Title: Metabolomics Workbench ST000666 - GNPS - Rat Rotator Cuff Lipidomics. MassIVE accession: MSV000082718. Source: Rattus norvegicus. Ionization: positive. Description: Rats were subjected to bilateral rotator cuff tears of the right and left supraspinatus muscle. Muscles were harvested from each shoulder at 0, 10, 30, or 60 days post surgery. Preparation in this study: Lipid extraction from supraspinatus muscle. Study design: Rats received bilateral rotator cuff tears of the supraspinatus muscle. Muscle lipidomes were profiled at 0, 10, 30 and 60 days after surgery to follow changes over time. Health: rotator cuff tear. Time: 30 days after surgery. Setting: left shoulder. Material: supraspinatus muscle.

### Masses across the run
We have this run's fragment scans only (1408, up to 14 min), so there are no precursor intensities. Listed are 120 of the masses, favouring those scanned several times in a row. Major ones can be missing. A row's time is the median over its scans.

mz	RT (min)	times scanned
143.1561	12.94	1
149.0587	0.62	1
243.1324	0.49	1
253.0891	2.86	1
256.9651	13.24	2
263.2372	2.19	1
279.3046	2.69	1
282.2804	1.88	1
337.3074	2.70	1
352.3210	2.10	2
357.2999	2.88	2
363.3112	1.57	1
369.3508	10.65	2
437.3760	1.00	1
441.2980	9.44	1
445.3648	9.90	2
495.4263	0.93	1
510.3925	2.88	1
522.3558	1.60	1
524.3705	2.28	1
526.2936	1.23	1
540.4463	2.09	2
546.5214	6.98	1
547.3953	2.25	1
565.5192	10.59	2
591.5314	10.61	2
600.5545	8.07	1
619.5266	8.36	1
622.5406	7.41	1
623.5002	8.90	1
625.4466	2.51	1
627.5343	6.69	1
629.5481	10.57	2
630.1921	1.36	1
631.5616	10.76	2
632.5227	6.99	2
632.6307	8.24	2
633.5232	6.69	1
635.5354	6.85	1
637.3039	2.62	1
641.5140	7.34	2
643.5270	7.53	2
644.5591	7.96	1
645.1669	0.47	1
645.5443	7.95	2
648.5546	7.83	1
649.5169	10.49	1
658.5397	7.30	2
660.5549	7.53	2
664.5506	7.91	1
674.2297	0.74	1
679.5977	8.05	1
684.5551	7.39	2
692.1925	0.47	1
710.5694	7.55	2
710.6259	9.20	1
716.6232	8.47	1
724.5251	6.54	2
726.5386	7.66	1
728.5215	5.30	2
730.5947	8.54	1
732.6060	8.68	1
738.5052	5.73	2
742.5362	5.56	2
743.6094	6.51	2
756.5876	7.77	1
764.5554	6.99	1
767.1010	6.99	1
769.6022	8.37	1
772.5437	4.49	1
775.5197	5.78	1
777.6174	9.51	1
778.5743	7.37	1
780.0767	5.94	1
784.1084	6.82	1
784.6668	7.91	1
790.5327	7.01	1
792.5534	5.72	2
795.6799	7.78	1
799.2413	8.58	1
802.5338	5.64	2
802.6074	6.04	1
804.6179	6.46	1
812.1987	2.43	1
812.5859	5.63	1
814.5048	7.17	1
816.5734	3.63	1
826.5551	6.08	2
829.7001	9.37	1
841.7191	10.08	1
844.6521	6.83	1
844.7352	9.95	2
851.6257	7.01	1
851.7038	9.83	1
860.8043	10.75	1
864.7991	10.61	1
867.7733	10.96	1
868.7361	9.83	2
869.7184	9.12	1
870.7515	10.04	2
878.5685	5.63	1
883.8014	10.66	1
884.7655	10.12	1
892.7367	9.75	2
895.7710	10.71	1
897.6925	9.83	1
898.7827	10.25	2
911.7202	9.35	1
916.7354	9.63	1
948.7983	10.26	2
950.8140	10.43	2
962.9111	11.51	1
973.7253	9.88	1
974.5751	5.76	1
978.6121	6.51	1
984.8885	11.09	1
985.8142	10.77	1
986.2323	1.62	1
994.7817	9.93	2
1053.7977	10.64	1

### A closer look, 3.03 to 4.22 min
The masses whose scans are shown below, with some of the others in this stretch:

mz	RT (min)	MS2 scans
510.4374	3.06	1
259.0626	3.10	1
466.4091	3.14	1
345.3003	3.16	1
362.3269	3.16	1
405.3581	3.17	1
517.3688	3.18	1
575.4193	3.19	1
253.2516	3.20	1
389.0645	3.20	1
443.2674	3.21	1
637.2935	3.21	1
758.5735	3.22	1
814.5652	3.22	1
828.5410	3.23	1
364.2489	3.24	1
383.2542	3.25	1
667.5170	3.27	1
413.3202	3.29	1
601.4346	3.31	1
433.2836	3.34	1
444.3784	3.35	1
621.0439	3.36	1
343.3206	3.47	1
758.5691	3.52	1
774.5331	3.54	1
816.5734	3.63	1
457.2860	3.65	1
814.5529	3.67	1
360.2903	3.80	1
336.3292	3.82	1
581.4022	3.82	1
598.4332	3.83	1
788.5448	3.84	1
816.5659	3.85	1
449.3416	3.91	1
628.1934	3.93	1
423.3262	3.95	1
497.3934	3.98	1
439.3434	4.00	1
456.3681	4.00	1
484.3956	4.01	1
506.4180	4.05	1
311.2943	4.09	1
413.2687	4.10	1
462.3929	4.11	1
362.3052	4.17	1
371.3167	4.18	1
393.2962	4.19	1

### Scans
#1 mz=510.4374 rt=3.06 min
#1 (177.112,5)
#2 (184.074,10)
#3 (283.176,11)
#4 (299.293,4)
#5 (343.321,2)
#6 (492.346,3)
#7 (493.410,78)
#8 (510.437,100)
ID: [M+NH4]+ of C27H56O7; a weak lead is CCCCCCCCCCCCCCCOCCOCCOCCOCCOCCOCCO or something close to it. Confidence 0.51. Likely class: Organooxygen compounds.
Peaks:
510.437: C27H60NO7+ (precursor)
493.410: C27H57O7+ (NH3 lost)
283.176: C12H27O7+

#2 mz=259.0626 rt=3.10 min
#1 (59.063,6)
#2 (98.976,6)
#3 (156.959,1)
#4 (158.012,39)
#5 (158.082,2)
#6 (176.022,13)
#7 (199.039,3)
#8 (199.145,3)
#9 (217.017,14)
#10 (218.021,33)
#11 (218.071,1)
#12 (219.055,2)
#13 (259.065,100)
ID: Likely iron adduct ion: FeC13H17NO+. Confidence 0.67.

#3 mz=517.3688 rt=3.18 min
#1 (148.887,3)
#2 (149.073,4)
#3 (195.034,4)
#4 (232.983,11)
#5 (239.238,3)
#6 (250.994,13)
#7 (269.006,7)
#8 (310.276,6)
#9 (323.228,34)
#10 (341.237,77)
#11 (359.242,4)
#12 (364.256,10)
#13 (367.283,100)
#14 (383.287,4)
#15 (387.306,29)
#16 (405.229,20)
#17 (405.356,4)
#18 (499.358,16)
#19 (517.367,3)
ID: Ion formula probably C27H53N2O5S+. A better scan would help confirm this. Confidence 0.56.
Peaks:
517.367: C27H53N2O5S+ (precursor)
499.358: C27H51N2O4S+ (H2O lost)
405.356: C23H49O5+
367.283: C22H39O4+
310.276: C19H36NO2+

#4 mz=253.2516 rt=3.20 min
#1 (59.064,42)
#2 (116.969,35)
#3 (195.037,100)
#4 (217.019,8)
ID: Ion formula probably C17H33O+. Possibly formed in the source. Much of the strong signal is not assigned to this ion.

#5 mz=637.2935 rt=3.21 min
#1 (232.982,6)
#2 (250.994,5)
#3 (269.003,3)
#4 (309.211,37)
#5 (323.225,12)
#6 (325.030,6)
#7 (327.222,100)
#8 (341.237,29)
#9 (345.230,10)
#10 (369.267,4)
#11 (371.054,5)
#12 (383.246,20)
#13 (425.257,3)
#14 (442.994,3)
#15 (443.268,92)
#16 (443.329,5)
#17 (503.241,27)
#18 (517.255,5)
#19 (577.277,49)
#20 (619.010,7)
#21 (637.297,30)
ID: Ion formula probably C34H46NaO10+. A better scan would help confirm this.

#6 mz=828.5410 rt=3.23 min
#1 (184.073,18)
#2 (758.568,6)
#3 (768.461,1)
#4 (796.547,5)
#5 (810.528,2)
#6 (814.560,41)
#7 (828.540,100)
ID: Ion formula probably C44H79NO11P+. A better scan would help confirm this.

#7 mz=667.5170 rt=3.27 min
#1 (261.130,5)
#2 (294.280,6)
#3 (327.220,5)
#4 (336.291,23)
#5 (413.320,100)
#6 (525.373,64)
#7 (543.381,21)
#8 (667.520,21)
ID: Tentative formulas, best first: C45H67N2O2+, score 0.12. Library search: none.

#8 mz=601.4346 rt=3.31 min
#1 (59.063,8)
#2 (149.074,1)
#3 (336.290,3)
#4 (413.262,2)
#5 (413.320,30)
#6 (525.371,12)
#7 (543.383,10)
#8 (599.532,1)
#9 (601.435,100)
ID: Tentative formulas, best first: C39H57N2O3+, score 0.22. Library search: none.

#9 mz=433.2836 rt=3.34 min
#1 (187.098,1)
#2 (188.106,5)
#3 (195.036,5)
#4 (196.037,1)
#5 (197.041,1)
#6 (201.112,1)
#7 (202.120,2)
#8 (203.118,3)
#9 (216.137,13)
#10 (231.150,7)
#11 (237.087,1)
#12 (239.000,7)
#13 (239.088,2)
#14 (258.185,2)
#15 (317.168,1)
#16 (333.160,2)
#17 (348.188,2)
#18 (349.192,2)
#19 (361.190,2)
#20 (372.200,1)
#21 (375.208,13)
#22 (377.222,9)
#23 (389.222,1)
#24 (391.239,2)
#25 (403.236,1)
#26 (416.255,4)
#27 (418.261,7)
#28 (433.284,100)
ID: Tentatively CCOc1ccc2c(c1)C(C)=CC(C)(C)N2c1cc(OCC)cc2c1NC(C)(C)C=C2C (C28H36N2O2, [M+H]+). Confidence 0.69.
Peaks:
433.284: C28H37N2O2+ (precursor)
418.261: C27H34N2O2+•
391.239: C25H31N2O2+ (C3H6 lost)
389.222: C25H29N2O2+ (C3H8 lost)
377.222: C24H29N2O2+ (C4H8 lost)
375.208: C24H27N2O2+ (C4H10 lost)
361.190: C23H25N2O2+ (C5H12 lost)
349.192: C22H25N2O2+ (C6H12 lost)
333.160: C21H21N2O2+
258.185: C17H24NO+
231.150: C14H19N2O+
216.137: C14H18NO+
203.118: C12H15N2O+
188.106: C12H14NO+
Ranked candidates for C28H36N2O2 [M+H]+:
CCOc1ccc2c(c1)C(C)=CC(C)(C)N2c1cc(OCC)cc2c1NC(C)(C)C=C2C (0.69)
other (0.31)

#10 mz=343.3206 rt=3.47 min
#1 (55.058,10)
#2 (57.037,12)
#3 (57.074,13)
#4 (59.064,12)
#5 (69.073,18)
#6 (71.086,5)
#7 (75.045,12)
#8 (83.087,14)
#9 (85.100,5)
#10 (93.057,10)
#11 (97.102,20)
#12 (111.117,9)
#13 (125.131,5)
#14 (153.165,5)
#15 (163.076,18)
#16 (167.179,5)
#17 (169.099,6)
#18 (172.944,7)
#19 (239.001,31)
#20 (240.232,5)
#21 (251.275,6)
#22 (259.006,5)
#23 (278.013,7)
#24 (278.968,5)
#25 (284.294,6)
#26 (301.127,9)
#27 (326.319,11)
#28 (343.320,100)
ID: The ion is C21H43O3+.

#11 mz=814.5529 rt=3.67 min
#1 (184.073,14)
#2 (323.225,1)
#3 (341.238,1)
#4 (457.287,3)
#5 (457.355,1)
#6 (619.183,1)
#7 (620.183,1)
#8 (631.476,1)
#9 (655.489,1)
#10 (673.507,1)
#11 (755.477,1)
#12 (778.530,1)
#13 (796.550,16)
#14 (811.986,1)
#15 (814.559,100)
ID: Probably PC 36:4;O2, C44H80NO10P, as [M+H]+. Confidence 0.71.
Peaks:
814.559: C44H81NO10P+ (precursor)
796.550: C44H79NO9P+ (H2O lost)
184.073: C5H15NO4P+

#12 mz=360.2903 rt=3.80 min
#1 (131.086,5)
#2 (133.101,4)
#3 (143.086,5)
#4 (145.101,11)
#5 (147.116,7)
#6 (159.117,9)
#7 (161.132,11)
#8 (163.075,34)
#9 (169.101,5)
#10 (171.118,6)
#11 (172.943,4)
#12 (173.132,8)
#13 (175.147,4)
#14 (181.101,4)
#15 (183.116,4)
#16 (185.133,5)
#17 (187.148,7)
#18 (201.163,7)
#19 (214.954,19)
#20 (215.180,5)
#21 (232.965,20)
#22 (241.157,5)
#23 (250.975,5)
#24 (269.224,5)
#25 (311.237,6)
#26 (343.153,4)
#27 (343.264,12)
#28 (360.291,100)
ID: Ion formula probably C23H38NO2+. A better scan would help confirm this. Confidence 0.77.
Peaks:
360.291: C23H38NO2+ (precursor)
343.264: C23H35O2+ (NH3 lost)
311.237: C22H31O+
215.180: C16H23+
201.163: C15H21+
187.148: C14H19+
185.133: C14H17+
183.116: C14H15+
181.101: C14H13+
175.147: C13H19+
173.132: C13H17+
171.118: C13H15+
169.101: C13H13+
163.075: C10H11O2+
161.132: C12H17+
159.117: C12H15+
147.116: C11H15+
145.101: C11H13+
143.086: C11H11+
133.101: C10H13+
131.086: C10H11+

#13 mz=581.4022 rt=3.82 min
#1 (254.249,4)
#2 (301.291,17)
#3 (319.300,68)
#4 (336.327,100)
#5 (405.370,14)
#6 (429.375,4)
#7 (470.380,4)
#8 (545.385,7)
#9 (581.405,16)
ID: The ion is C33H57O8+. This ion alone may not settle the call.

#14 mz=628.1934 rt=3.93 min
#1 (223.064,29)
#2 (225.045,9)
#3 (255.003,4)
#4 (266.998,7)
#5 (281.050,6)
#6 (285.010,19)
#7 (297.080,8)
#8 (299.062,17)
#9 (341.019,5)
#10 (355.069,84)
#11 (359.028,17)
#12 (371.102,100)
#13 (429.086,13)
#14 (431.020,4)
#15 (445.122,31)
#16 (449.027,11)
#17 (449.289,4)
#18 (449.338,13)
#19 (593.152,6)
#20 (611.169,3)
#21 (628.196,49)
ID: Reads as siloxane background ion. Confidence 0.95.

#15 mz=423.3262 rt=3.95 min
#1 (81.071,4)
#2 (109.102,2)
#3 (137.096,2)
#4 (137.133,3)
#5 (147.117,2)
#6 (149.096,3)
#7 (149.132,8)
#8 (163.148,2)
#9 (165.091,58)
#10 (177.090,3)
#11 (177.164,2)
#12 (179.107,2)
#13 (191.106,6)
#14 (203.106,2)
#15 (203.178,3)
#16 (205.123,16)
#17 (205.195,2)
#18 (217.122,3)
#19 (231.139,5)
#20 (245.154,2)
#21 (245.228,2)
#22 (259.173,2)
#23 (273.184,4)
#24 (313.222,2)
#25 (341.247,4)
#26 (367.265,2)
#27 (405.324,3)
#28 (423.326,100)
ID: Ion formula probably C29H43O2+. Confidence 0.90. Likely class: Prenol lipids.
Peaks:
423.326: C29H43O2+ (precursor)
341.247: C23H33O2+ (C6H10 lost)
273.184: C18H25O2+
245.154: C16H21O2+
231.139: C15H19O2+
217.122: C14H17O2+
205.123: C13H17O2+
191.106: C12H15O2+
179.107: C11H15O2+
177.090: C11H13O2+
165.091: C10H13O2+
149.096: C10H13O+
137.133: C10H17+
Ranked candidates:
Vatiquinone, CC(C)=CCCC(C)=CCCC(C)=CCCC(C)(O)CCC1=C(C)C(=O)C(C)=C(C)C1=O as [M+H-H2O]+ (0.25)
CC(C)=CCCC(C)=CC=CC(C)=CCCC1(C)CCc2c(C)c(O)c(C)c(C)c2O1 as [M+H]+ (0.17)
other (0.58)

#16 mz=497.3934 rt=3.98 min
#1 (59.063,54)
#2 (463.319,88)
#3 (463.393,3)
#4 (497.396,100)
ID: The ion is C28H53N2O5+. This ion alone may not settle the call. Much of the strong signal is not assigned to this ion.

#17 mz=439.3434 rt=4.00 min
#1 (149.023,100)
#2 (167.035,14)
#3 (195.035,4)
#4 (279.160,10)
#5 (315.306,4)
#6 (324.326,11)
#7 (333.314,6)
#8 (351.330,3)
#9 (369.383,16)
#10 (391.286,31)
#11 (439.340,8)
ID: Ion formula probably C26H47O5+. A better scan would help confirm this. Confidence 0.60.
Peaks:
439.340: C26H47O5+ (precursor)
391.286: C24H39O4+
333.314: C23H41O+
167.035: C8H7O4+
149.023: C8H5O3+
Ranked candidates for C26H46O5 [M+H]+:
CCCCCCCCCCCCCCCCCC=C1CC(CO)(COC(C)=O)OC1=O (0.25)
other (0.75)

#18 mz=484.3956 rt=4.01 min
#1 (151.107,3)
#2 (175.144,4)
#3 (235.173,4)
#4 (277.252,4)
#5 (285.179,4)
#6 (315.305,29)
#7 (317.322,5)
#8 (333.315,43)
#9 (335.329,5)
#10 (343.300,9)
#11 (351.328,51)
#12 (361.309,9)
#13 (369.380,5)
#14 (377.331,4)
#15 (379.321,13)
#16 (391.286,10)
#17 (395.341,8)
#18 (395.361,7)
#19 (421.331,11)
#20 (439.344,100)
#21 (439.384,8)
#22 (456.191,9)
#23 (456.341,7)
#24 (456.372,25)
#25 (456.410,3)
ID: Tentative formulas, best first: C28H54NO5+, score 0.25. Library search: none.

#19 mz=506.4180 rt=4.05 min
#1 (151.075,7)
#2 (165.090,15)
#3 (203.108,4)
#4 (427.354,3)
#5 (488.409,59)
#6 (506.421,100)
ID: Ion formula probably C31H56NO4+. Confidence 0.59.
Peaks:
506.421: C31H56NO4+ (precursor)
488.409: C31H54NO3+ (H2O lost)
203.108: C13H15O2+
165.090: C10H13O2+
151.075: C9H11O2+

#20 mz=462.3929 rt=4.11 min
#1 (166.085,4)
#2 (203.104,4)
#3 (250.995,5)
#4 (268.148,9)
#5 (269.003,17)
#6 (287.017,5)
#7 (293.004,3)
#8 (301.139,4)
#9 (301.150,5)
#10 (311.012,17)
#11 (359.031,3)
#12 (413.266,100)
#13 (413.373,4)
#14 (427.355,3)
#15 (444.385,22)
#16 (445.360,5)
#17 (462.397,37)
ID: Ion formula probably C29H52NO3+. A better scan would help confirm this. Much of the strong signal is not assigned to this ion.

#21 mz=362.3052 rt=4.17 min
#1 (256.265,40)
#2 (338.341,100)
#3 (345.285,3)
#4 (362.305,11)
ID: Ion formula probably C23H40NO2+. Much of the strong signal is not assigned to this ion.

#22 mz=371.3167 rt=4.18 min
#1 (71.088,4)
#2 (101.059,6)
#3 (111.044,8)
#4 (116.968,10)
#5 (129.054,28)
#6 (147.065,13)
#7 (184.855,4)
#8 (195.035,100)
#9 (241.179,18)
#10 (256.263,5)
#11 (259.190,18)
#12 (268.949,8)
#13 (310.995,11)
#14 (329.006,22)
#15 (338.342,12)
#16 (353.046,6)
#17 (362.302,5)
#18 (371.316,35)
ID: Ion formula probably C22H43O4+. A better scan would help confirm this.

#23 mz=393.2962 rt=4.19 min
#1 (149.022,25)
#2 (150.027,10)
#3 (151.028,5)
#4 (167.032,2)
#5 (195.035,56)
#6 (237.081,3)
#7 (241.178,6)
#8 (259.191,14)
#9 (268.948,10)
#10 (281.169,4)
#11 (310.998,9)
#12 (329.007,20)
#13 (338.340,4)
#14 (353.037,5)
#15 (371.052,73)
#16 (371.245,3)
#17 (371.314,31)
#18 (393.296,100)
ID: Ion formula probably C22H42NaO4+. This spectrum alone may not be enough to confirm it. Much of the strong signal is not assigned to this ion.

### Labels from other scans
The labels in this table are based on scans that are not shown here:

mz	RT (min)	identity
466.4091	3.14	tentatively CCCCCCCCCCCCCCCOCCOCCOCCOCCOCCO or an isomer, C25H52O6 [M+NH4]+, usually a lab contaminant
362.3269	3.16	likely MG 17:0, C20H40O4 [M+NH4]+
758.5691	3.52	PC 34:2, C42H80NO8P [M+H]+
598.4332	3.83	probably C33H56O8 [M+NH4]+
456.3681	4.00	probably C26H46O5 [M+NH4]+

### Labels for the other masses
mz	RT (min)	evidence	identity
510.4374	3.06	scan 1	tentatively CCCCCCCCCCCCCCCOCCOCCOCCOCCOCCOCCO or an isomer, C27H56O7 [M+NH4]+, usually a lab contaminant
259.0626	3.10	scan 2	probably an iron adduct ion
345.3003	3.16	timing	probably [M+H]+ of the molecule that gives 362.3269 (likely MG 17:0)
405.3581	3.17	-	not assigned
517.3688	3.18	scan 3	tentatively C27H53N2O5S+
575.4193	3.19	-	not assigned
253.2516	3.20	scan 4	tentatively C17H33O+ (the spectrum may be mixed)
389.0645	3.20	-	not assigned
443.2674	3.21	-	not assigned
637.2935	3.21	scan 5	tentatively C34H46NaO10+
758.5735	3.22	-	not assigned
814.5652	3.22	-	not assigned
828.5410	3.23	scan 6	tentatively C44H79NO11P+
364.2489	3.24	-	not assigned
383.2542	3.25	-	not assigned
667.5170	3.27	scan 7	not assigned
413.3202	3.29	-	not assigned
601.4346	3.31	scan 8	not assigned
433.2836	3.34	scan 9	tentatively CCOc1ccc2c(c1)C(C)=CC(C)(C)N2c1cc(OCC)cc2c1NC(C)(C)C=C2C, C28H36N2O2 [M+H]+, usually a lab contaminant
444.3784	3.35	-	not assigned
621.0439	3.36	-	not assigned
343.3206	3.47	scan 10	probably C21H43O3+
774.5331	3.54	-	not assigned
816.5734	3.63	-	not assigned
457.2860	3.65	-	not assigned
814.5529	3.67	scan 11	likely PC 36:4;O2, C44H80NO10P [M+H]+
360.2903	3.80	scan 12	tentatively C23H38NO2+
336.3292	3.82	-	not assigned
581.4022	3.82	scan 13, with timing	probably [M+H]+ of the molecule that gives 598.4332 (C33H56O8)
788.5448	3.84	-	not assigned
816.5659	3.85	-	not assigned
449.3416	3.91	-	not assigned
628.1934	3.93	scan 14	probably a siloxane background ion
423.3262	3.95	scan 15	tentatively C29H43O2+
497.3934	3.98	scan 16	probably C28H53N2O5+ (the spectrum may be mixed)
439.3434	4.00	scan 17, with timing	probably [M+H]+ of the molecule that gives 456.3681 (C26H46O5)
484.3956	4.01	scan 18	not assigned
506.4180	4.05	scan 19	tentatively C31H56NO4+
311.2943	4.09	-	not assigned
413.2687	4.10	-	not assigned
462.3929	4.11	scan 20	tentatively C29H52NO3+ (the spectrum may be mixed)
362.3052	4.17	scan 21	tentatively C23H40NO2+ (the spectrum may be mixed)
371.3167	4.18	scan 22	tentatively C22H43O4+
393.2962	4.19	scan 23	tentatively C22H42NaO4+ (the spectrum may be mixed)

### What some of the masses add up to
- At 3.16 min, 2 masses probably come from one molecule, likely MG 17:0 (C20H40O4): 362.3269 [M+NH4]+ and 345.3003 [M+H]+.
- At 3.83 min, 2 masses probably come from one molecule, C33H56O8: 598.4332 [M+NH4]+ and 581.4022 [M+H]+.
- At 4.00 min, 2 masses probably come from one molecule, C26H46O5: 456.3681 [M+NH4]+ and 439.3434 [M+H]+.